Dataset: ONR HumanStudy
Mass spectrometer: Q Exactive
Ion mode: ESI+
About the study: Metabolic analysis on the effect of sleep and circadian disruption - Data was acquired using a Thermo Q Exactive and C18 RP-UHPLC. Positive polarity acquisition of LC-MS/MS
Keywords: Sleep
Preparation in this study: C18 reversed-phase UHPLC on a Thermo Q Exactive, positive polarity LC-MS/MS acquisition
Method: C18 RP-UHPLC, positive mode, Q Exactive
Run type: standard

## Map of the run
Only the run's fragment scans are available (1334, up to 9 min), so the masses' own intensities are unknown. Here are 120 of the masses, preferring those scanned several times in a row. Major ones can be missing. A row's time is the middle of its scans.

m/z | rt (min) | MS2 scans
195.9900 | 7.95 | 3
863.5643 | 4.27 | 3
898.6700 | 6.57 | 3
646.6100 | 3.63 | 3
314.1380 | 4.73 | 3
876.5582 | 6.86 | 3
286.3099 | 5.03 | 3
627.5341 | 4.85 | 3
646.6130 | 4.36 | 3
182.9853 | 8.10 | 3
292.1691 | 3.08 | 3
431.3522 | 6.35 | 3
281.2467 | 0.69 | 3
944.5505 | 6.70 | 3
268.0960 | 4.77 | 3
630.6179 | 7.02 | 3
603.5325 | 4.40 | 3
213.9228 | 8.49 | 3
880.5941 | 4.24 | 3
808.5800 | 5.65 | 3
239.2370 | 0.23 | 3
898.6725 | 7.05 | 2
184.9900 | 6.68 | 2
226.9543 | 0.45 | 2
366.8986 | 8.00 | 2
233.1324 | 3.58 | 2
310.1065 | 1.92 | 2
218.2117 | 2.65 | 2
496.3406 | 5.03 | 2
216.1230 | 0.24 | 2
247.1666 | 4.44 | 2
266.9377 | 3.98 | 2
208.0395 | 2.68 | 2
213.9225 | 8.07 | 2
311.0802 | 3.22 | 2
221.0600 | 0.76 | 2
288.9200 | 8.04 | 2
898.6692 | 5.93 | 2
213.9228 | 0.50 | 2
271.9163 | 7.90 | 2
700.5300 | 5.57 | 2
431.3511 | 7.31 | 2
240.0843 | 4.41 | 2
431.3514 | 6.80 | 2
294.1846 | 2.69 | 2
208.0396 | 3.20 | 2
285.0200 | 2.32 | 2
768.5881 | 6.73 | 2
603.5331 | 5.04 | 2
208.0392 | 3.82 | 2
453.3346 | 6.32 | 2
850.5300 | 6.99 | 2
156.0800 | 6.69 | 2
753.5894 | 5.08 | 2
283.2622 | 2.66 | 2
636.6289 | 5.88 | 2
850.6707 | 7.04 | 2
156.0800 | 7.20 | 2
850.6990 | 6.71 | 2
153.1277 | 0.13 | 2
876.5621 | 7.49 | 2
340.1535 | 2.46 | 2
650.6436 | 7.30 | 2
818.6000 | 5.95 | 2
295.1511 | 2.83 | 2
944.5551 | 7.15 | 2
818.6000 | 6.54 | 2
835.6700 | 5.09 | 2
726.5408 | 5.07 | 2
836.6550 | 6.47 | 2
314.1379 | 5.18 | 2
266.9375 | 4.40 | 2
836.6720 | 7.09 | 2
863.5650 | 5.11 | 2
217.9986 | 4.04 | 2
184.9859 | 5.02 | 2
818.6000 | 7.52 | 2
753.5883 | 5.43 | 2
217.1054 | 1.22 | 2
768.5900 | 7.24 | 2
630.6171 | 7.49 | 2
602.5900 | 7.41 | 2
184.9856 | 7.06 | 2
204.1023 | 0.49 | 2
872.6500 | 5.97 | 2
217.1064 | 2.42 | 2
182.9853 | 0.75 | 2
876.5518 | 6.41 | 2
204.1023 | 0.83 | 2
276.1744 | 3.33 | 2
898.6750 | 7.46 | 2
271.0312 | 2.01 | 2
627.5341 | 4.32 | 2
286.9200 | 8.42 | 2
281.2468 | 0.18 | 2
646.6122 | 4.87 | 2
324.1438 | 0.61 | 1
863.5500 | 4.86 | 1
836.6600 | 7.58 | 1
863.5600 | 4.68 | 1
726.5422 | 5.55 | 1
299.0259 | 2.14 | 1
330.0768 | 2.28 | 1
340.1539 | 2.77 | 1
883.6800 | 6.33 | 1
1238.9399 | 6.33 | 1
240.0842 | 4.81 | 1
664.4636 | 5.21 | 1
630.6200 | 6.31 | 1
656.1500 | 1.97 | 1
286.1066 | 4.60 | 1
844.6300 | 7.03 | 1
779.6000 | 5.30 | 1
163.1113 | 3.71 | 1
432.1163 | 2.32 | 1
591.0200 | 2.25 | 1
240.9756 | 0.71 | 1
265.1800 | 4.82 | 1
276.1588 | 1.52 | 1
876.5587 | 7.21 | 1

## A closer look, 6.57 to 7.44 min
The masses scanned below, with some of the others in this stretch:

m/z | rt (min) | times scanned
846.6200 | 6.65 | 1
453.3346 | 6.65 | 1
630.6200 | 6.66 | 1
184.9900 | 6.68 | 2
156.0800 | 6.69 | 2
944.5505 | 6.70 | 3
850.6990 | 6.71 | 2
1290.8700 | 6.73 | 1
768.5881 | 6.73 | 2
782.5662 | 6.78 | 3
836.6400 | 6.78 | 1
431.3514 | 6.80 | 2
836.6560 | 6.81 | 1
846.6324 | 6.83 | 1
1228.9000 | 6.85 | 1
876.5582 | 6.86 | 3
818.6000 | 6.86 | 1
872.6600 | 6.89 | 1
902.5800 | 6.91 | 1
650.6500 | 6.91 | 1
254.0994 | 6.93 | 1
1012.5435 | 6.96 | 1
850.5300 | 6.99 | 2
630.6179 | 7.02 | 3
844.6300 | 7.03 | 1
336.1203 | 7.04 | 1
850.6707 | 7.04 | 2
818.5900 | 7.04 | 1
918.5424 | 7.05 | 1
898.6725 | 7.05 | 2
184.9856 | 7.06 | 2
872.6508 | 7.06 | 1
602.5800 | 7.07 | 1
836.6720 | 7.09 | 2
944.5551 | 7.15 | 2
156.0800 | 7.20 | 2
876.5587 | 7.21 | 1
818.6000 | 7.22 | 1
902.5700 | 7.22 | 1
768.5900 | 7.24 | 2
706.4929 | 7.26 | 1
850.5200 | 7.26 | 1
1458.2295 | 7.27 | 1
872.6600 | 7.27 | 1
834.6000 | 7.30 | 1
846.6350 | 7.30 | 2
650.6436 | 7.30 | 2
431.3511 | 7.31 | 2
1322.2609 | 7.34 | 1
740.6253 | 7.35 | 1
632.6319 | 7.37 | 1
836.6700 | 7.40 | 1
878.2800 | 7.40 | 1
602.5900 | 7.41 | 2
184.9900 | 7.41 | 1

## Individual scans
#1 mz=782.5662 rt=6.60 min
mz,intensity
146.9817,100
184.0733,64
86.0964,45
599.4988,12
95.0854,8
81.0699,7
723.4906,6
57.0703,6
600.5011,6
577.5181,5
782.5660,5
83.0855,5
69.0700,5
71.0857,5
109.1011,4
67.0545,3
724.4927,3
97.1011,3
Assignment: Likely formula C42H82NO8P ([M+Na]+, ion C42H82NNaO8P+).
Assigned peaks: 782.5660 C42H82NNaO8P+ (precursor); 723.4906 C39H73NaO8P+; 146.9817 C2H5NaO4P+; 109.1011 C8H13+; 95.0854 C7H11+; 86.0964 C5H12N+; 83.0855 C6H11+; 81.0699 C6H9+; 71.0857 C5H11+; 69.0700 C5H9+; 57.0703 C4H9+

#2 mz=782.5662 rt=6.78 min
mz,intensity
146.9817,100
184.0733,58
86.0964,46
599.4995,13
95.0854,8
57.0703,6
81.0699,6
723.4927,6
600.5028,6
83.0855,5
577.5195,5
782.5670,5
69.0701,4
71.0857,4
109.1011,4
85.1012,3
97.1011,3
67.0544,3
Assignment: Likely formula C42H82NO8P ([M+Na]+, ion C42H82NNaO8P+). Class: Glycerophospholipids.
Assigned peaks: 782.5670 C42H82NNaO8P+ (precursor); 723.4927 C39H73NaO8P+; 146.9817 C2H5NaO4P+; 109.1011 C8H13+; 95.0854 C7H11+; 86.0964 C5H12N+; 83.0855 C6H11+; 81.0699 C6H9+; 71.0857 C5H11+; 69.0701 C5H9+; 57.0703 C4H9+

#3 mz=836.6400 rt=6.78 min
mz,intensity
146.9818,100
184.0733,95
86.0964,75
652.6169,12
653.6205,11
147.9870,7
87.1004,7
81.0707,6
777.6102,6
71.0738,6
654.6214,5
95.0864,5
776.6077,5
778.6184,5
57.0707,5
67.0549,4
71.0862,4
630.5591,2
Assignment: Small ions: 95.0864 C7H11+, 86.0964 C5H12N+, 81.0707 C6H9+. No confident formula. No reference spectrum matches.

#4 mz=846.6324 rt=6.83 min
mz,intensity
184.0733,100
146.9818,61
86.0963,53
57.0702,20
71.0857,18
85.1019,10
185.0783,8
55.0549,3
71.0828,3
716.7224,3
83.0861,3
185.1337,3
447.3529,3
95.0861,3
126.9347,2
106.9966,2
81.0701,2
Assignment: The ion is C48H90NNaO7P+. Class: Glycerophospholipids. Another ion of the same compound would help confirm this.
Assigned peaks: 146.9818 C2H5NaO4P+; 86.0963 C5H12N+; 85.1019 C6H13+; 71.0857 C5H11+; 57.0702 C4H9+

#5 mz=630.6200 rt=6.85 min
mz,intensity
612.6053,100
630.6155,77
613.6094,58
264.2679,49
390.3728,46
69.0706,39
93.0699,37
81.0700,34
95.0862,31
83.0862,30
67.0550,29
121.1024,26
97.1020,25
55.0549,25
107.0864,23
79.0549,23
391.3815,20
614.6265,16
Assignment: The fragments point to ceramide: Cer 18:1;O2/24:1, C42H81NO3, [M+H-H2O]+.
Assigned peaks: 630.6155 C42H80NO2+ (precursor); 612.6053 C42H78NO+; 390.3728 C26H48NO+; 264.2679 C18H34N+; 121.1024 C9H13+; 107.0864 C8H11+; 97.1020 C7H13+; 95.0862 C7H11+; 93.0699 C7H9+; 83.0862 C6H11+; 81.0700 C6H9+; 79.0549 C6H7+; 69.0706 C5H9+; 67.0550 C5H7+; 55.0549 C4H7+

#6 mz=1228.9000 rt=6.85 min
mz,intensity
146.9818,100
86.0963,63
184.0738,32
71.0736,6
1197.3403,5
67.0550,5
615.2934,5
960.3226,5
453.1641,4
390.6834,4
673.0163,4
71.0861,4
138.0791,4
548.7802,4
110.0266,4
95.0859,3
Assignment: Small ions: 86.0963 C5H12N+, 67.0550 C5H7+. No confident formula. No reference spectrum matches.

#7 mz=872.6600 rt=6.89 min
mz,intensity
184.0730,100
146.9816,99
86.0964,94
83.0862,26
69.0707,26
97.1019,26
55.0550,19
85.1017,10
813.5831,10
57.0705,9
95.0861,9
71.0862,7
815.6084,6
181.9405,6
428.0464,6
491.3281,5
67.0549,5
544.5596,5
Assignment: Small ions: 97.1019 C7H13+, 95.0861 C7H11+, 86.0964 C5H12N+, 85.1017 C6H13+, 83.0862 C6H11+, 71.0862 C5H11+, 69.0707 C5H9+, 67.0549 C5H7+, 57.0705 C4H9+, 55.0550 C4H7+. No confident formula. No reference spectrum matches.

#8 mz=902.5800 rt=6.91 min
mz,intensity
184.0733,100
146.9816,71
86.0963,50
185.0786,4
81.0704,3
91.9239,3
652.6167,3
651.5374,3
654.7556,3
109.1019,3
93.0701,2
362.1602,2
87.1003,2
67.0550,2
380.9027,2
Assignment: Ion formula probably C49H86NNaO10P+. Another ion of the same compound would help confirm this.
Assigned peaks: 146.9816 C2H5NaO4P+; 86.0963 C5H12N+

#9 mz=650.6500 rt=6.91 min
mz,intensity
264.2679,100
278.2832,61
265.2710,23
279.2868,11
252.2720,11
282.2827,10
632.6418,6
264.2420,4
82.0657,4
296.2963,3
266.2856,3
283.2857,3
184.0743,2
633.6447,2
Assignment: Likely formula C42H83NO3 ([M+H]+, ion C42H84NO3+). Class: Sphingolipids.
Assigned peaks: 278.2832 C19H36N+; 264.2679 C18H34N+

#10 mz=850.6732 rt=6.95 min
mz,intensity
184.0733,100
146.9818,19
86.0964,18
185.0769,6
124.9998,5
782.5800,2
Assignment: Probably PC O-42:5, C50H92NO7P, as [M+H]+.
Assigned peaks: 184.0733 C5H15NO4P+; 124.9998 C2H6O4P+; 86.0964 C5H12N+

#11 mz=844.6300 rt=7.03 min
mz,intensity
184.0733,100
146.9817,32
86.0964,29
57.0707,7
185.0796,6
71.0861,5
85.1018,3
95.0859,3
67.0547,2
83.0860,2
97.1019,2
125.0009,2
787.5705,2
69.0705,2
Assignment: Small ions: 86.0964 C5H12N+, 71.0861 C5H11+, 57.0707 C4H9+. No confident formula. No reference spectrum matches.

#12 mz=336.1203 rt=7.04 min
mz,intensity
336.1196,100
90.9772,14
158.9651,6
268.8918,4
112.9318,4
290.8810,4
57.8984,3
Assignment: The ion is C18H19NNaO4+. Another ion of the same compound would help confirm this.

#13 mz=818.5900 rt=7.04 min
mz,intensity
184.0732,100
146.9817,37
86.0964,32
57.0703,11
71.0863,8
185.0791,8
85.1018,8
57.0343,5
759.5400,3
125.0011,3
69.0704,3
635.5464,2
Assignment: A weak lead: PC 36:2;O2, C44H84NO10P, [M+H]+.
Assigned peaks: 184.0732 C5H15NO4P+; 86.0964 C5H12N+; 85.1018 C6H13+; 71.0863 C5H11+; 57.0703 C4H9+; 57.0343 C3H5O+

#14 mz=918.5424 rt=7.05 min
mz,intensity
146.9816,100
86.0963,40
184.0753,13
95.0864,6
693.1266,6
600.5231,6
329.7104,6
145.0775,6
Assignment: Small ions: 95.0864 C7H11+, 86.0963 C5H12N+. No confident formula. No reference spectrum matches.

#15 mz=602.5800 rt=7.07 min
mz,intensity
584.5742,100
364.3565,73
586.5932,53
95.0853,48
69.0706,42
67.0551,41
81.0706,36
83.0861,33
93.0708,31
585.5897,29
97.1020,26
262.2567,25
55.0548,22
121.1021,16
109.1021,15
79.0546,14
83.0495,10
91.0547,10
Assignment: Small ions: 121.1021 C9H13+, 109.1021 C8H13+, 97.1020 C7H13+, 93.0708 C7H9+, 91.0547 C7H7+, 83.0861 C6H11+, 81.0706 C6H9+, 79.0546 C6H7+, 69.0706 C5H9+, 67.0551 C5H7+, 55.0548 C4H7+. No confident formula. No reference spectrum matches.

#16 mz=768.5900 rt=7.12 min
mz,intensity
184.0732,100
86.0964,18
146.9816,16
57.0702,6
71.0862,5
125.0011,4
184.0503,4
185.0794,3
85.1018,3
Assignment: The ion is C44H83NO7P+. Class: Glycerophospholipids.
Assigned peaks: 184.0732 C5H15NO4P+; 125.0011 C2H6O4P+; 86.0964 C5H12N+; 71.0862 C5H11+; 57.0702 C4H9+

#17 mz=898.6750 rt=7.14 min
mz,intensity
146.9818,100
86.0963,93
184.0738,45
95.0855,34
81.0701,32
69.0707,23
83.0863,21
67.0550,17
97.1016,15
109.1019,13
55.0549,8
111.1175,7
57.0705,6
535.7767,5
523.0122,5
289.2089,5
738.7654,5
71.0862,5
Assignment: Small ions: 111.1175 C8H15+, 109.1019 C8H13+, 97.1016 C7H13+, 86.0963 C5H12N+, 83.0863 C6H11+, 81.0701 C6H9+, 69.0707 C5H9+, 67.0550 C5H7+, 57.0705 C4H9+, 55.0549 C4H7+. No confident formula. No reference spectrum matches.

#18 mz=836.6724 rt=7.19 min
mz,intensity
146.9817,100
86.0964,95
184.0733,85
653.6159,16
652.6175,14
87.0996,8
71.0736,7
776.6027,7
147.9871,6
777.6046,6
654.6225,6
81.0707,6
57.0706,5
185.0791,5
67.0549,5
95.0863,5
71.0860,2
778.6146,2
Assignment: Probably SM 42:2;O2, C47H93N2O6P, as [M+Na]+. The selected precursor is its M+1 isotope peak.

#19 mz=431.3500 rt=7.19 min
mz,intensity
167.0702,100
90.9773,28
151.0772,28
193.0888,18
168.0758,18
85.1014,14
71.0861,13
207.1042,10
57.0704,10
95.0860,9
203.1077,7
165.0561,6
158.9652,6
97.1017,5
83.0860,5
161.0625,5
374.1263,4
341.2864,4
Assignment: Ion formula probably C28H47O3+.
Assigned peaks: 341.2864 C24H37O+; 203.1077 C13H15O2+; 167.0702 C9H11O3+; 165.0561 C9H9O3+; 97.1017 C7H13+; 95.0860 C7H11+; 85.1014 C6H13+; 83.0860 C6H11+; 71.0861 C5H11+; 57.0704 C4H9+
Possible structures for C28H46O3 [M+H]+ (probability): CC(=CCC1=C(O)C(C)=C(C)C(=O)C1=O)CCCC(C)CCCC(C)CCCC(C)C (0.28); CC1=C(C)C2=C(CCC(C)(CCCC(C)CCCC(C)CCCC(C)C)O2)C(=O)C1=O (0.16); COC1=C(CC=C(C)CCCC(C)CCCC(C)CCCC(C)C)C(=O)C(C)=CC1=O (0.04); other (0.52)

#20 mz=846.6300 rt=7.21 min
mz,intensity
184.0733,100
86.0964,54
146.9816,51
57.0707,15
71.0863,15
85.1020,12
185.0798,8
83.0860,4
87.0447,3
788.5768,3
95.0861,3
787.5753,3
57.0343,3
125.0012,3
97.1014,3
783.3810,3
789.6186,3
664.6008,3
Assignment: Small ions: 86.0964 C5H12N+, 85.1020 C6H13+, 71.0863 C5H11+, 57.0707 C4H9+. No confident formula. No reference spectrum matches.

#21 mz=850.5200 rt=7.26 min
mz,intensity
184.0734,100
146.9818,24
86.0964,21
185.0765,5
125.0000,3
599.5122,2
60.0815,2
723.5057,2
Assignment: Ion formula probably C44H78NNaO11P+.
Assigned peaks: 146.9818 C2H5NaO4P+; 86.0964 C5H12N+

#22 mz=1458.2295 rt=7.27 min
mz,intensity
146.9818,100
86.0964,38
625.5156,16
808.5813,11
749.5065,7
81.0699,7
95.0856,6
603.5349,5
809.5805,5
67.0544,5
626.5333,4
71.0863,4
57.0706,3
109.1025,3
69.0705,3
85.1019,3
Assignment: Small ions: 95.0856 C7H11+, 86.0964 C5H12N+. Often a marker: 86.0964 (leucine or isoleucine immonium); isomers are possible. No confident formula. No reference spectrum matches.

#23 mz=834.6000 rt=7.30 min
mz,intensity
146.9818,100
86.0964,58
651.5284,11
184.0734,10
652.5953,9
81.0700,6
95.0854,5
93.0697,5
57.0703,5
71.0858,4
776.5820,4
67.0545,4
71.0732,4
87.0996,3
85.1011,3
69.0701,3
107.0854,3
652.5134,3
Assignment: Likely formula C46H86NO8P ([M+Na]+, ion C46H86NNaO8P+). Class: Glycerophospholipids.
Assigned peaks: 146.9818 C2H5NaO4P+; 95.0854 C7H11+; 93.0697 C7H9+; 86.0964 C5H12N+; 81.0700 C6H9+; 71.0858 C5H11+; 67.0545 C5H7+; 57.0703 C4H9+

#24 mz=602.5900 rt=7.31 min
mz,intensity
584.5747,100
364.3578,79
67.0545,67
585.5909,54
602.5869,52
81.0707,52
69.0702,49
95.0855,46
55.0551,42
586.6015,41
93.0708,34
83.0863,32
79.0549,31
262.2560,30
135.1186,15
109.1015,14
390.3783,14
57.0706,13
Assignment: Small ions: 109.1015 C8H13+, 93.0708 C7H9+, 83.0863 C6H11+, 81.0707 C6H9+, 79.0549 C6H7+, 69.0702 C5H9+, 67.0545 C5H7+, 57.0706 C4H9+, 55.0551 C4H7+. Formula candidates: C40H76NO2+, score 0.32. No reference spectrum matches.

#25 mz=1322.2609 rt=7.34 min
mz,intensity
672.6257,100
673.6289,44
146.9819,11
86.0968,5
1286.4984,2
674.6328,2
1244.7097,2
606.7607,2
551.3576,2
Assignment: Ion formula probably C84H166N2NaO6+. Some main peaks are unassigned, so the spectrum may be mixed.

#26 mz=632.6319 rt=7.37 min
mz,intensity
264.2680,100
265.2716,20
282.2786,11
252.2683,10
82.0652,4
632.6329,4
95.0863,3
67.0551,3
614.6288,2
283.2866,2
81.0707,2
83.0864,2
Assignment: Level 3: Cer 18:1;O2/24:0 | C42H83NO3 | [M+H-H2O]+. Double-bond positions are not determined.
Assigned peaks: 632.6329 C42H82NO2+ (precursor); 282.2786 C18H36NO+; 264.2680 C18H34N+; 252.2683 C17H34N+; 82.0652 C5H8N+

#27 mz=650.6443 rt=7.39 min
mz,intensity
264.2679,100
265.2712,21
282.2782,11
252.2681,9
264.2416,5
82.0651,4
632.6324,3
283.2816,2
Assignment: Comes out with scan 26, and the two masses fit one molecule, C42H83NO3, as [M+H-H2O]+ there and [M+H]+ here. Level 3: Cer 18:1;O2/24:0 | C42H83NO3 | [M+H]+. Double-bond positions are not determined.
Assigned peaks: 282.2782 C18H36NO+; 264.2679 C18H34N+; 252.2681 C17H34N+; 82.0651 C5H8N+

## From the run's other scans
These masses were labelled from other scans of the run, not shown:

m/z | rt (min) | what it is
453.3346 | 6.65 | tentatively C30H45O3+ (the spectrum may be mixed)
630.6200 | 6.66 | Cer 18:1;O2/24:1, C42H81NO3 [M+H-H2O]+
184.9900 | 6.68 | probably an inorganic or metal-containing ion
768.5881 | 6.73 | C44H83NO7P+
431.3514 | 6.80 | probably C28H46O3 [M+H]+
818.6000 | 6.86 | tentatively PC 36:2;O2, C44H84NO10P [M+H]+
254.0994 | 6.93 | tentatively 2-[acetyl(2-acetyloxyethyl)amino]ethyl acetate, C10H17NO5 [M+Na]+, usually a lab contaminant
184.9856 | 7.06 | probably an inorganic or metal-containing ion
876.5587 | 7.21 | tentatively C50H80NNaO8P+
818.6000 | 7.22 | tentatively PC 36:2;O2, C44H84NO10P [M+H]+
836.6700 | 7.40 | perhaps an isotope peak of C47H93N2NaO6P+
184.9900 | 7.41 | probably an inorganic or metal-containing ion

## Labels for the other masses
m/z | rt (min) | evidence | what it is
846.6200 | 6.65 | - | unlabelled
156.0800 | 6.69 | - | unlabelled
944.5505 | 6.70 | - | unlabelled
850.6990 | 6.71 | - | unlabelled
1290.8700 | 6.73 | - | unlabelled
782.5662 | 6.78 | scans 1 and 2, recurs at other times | probably C42H82NO8P [M+Na]+ (perhaps background, or a peak's tail)
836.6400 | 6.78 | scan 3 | unlabelled
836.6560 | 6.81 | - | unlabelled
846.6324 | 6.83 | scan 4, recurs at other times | probably C48H90NNaO7P+ (perhaps background, or a peak's tail)
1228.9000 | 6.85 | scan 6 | unlabelled
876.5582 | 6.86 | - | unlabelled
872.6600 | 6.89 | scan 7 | unlabelled
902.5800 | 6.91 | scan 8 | tentatively C49H86NNaO10P+
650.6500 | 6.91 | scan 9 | probably C42H83NO3 [M+H]+
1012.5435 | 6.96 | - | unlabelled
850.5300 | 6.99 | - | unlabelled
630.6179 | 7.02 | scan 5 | Cer 18:1;O2/24:1, C42H81NO3 [M+H-H2O]+
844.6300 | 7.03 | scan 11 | unlabelled
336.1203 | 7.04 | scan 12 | probably C18H19NNaO4+
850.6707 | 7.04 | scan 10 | likely PC O-42:5, C50H92NO7P [M+H]+
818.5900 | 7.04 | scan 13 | tentatively PC 36:2;O2, C44H84NO10P [M+H]+
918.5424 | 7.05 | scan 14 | unlabelled
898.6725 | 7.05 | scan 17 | unlabelled
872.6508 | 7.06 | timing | probably [M+Na]+ of the molecule that gives 850.6707 (likely PC O-42:5)
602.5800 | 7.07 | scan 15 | unlabelled
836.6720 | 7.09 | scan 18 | perhaps an isotope peak of C47H93N2NaO6P+
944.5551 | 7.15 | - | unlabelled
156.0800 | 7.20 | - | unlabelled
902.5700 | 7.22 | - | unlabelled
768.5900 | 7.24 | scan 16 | C44H83NO7P+
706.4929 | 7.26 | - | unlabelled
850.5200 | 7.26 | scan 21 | tentatively C44H78NNaO11P+
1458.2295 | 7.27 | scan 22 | unlabelled
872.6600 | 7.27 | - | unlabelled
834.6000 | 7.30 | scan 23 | probably C46H86NO8P [M+Na]+
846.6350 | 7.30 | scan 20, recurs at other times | unlabelled (perhaps background, or a peak's tail)
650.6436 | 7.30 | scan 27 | Cer 18:1;O2/24:0, C42H83NO3 [M+H]+
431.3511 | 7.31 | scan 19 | tentatively C28H47O3+
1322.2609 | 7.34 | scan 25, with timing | probably [2M+Na]+ of the molecule that gives 650.6436 (Cer 18:1;O2/24:0)
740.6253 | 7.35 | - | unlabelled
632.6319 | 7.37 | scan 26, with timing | probably [M+H-H2O]+ of the molecule that gives 650.6436 (Cer 18:1;O2/24:0)
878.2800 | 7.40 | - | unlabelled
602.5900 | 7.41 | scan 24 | unlabelled

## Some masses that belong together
- At 7.04 min, 2 masses probably come from one molecule, likely PC O-42:5 (C50H92NO7P): 850.6707 [M+H]+ and 872.6508 [M+Na]+.
- At 7.30 min, 3 masses probably come from one molecule, Cer 18:1;O2/24:0 (C42H83NO3): 650.6436 [M+H]+, 632.6319 [M+H-H2O]+ and 1322.2609 [2M+Na]+.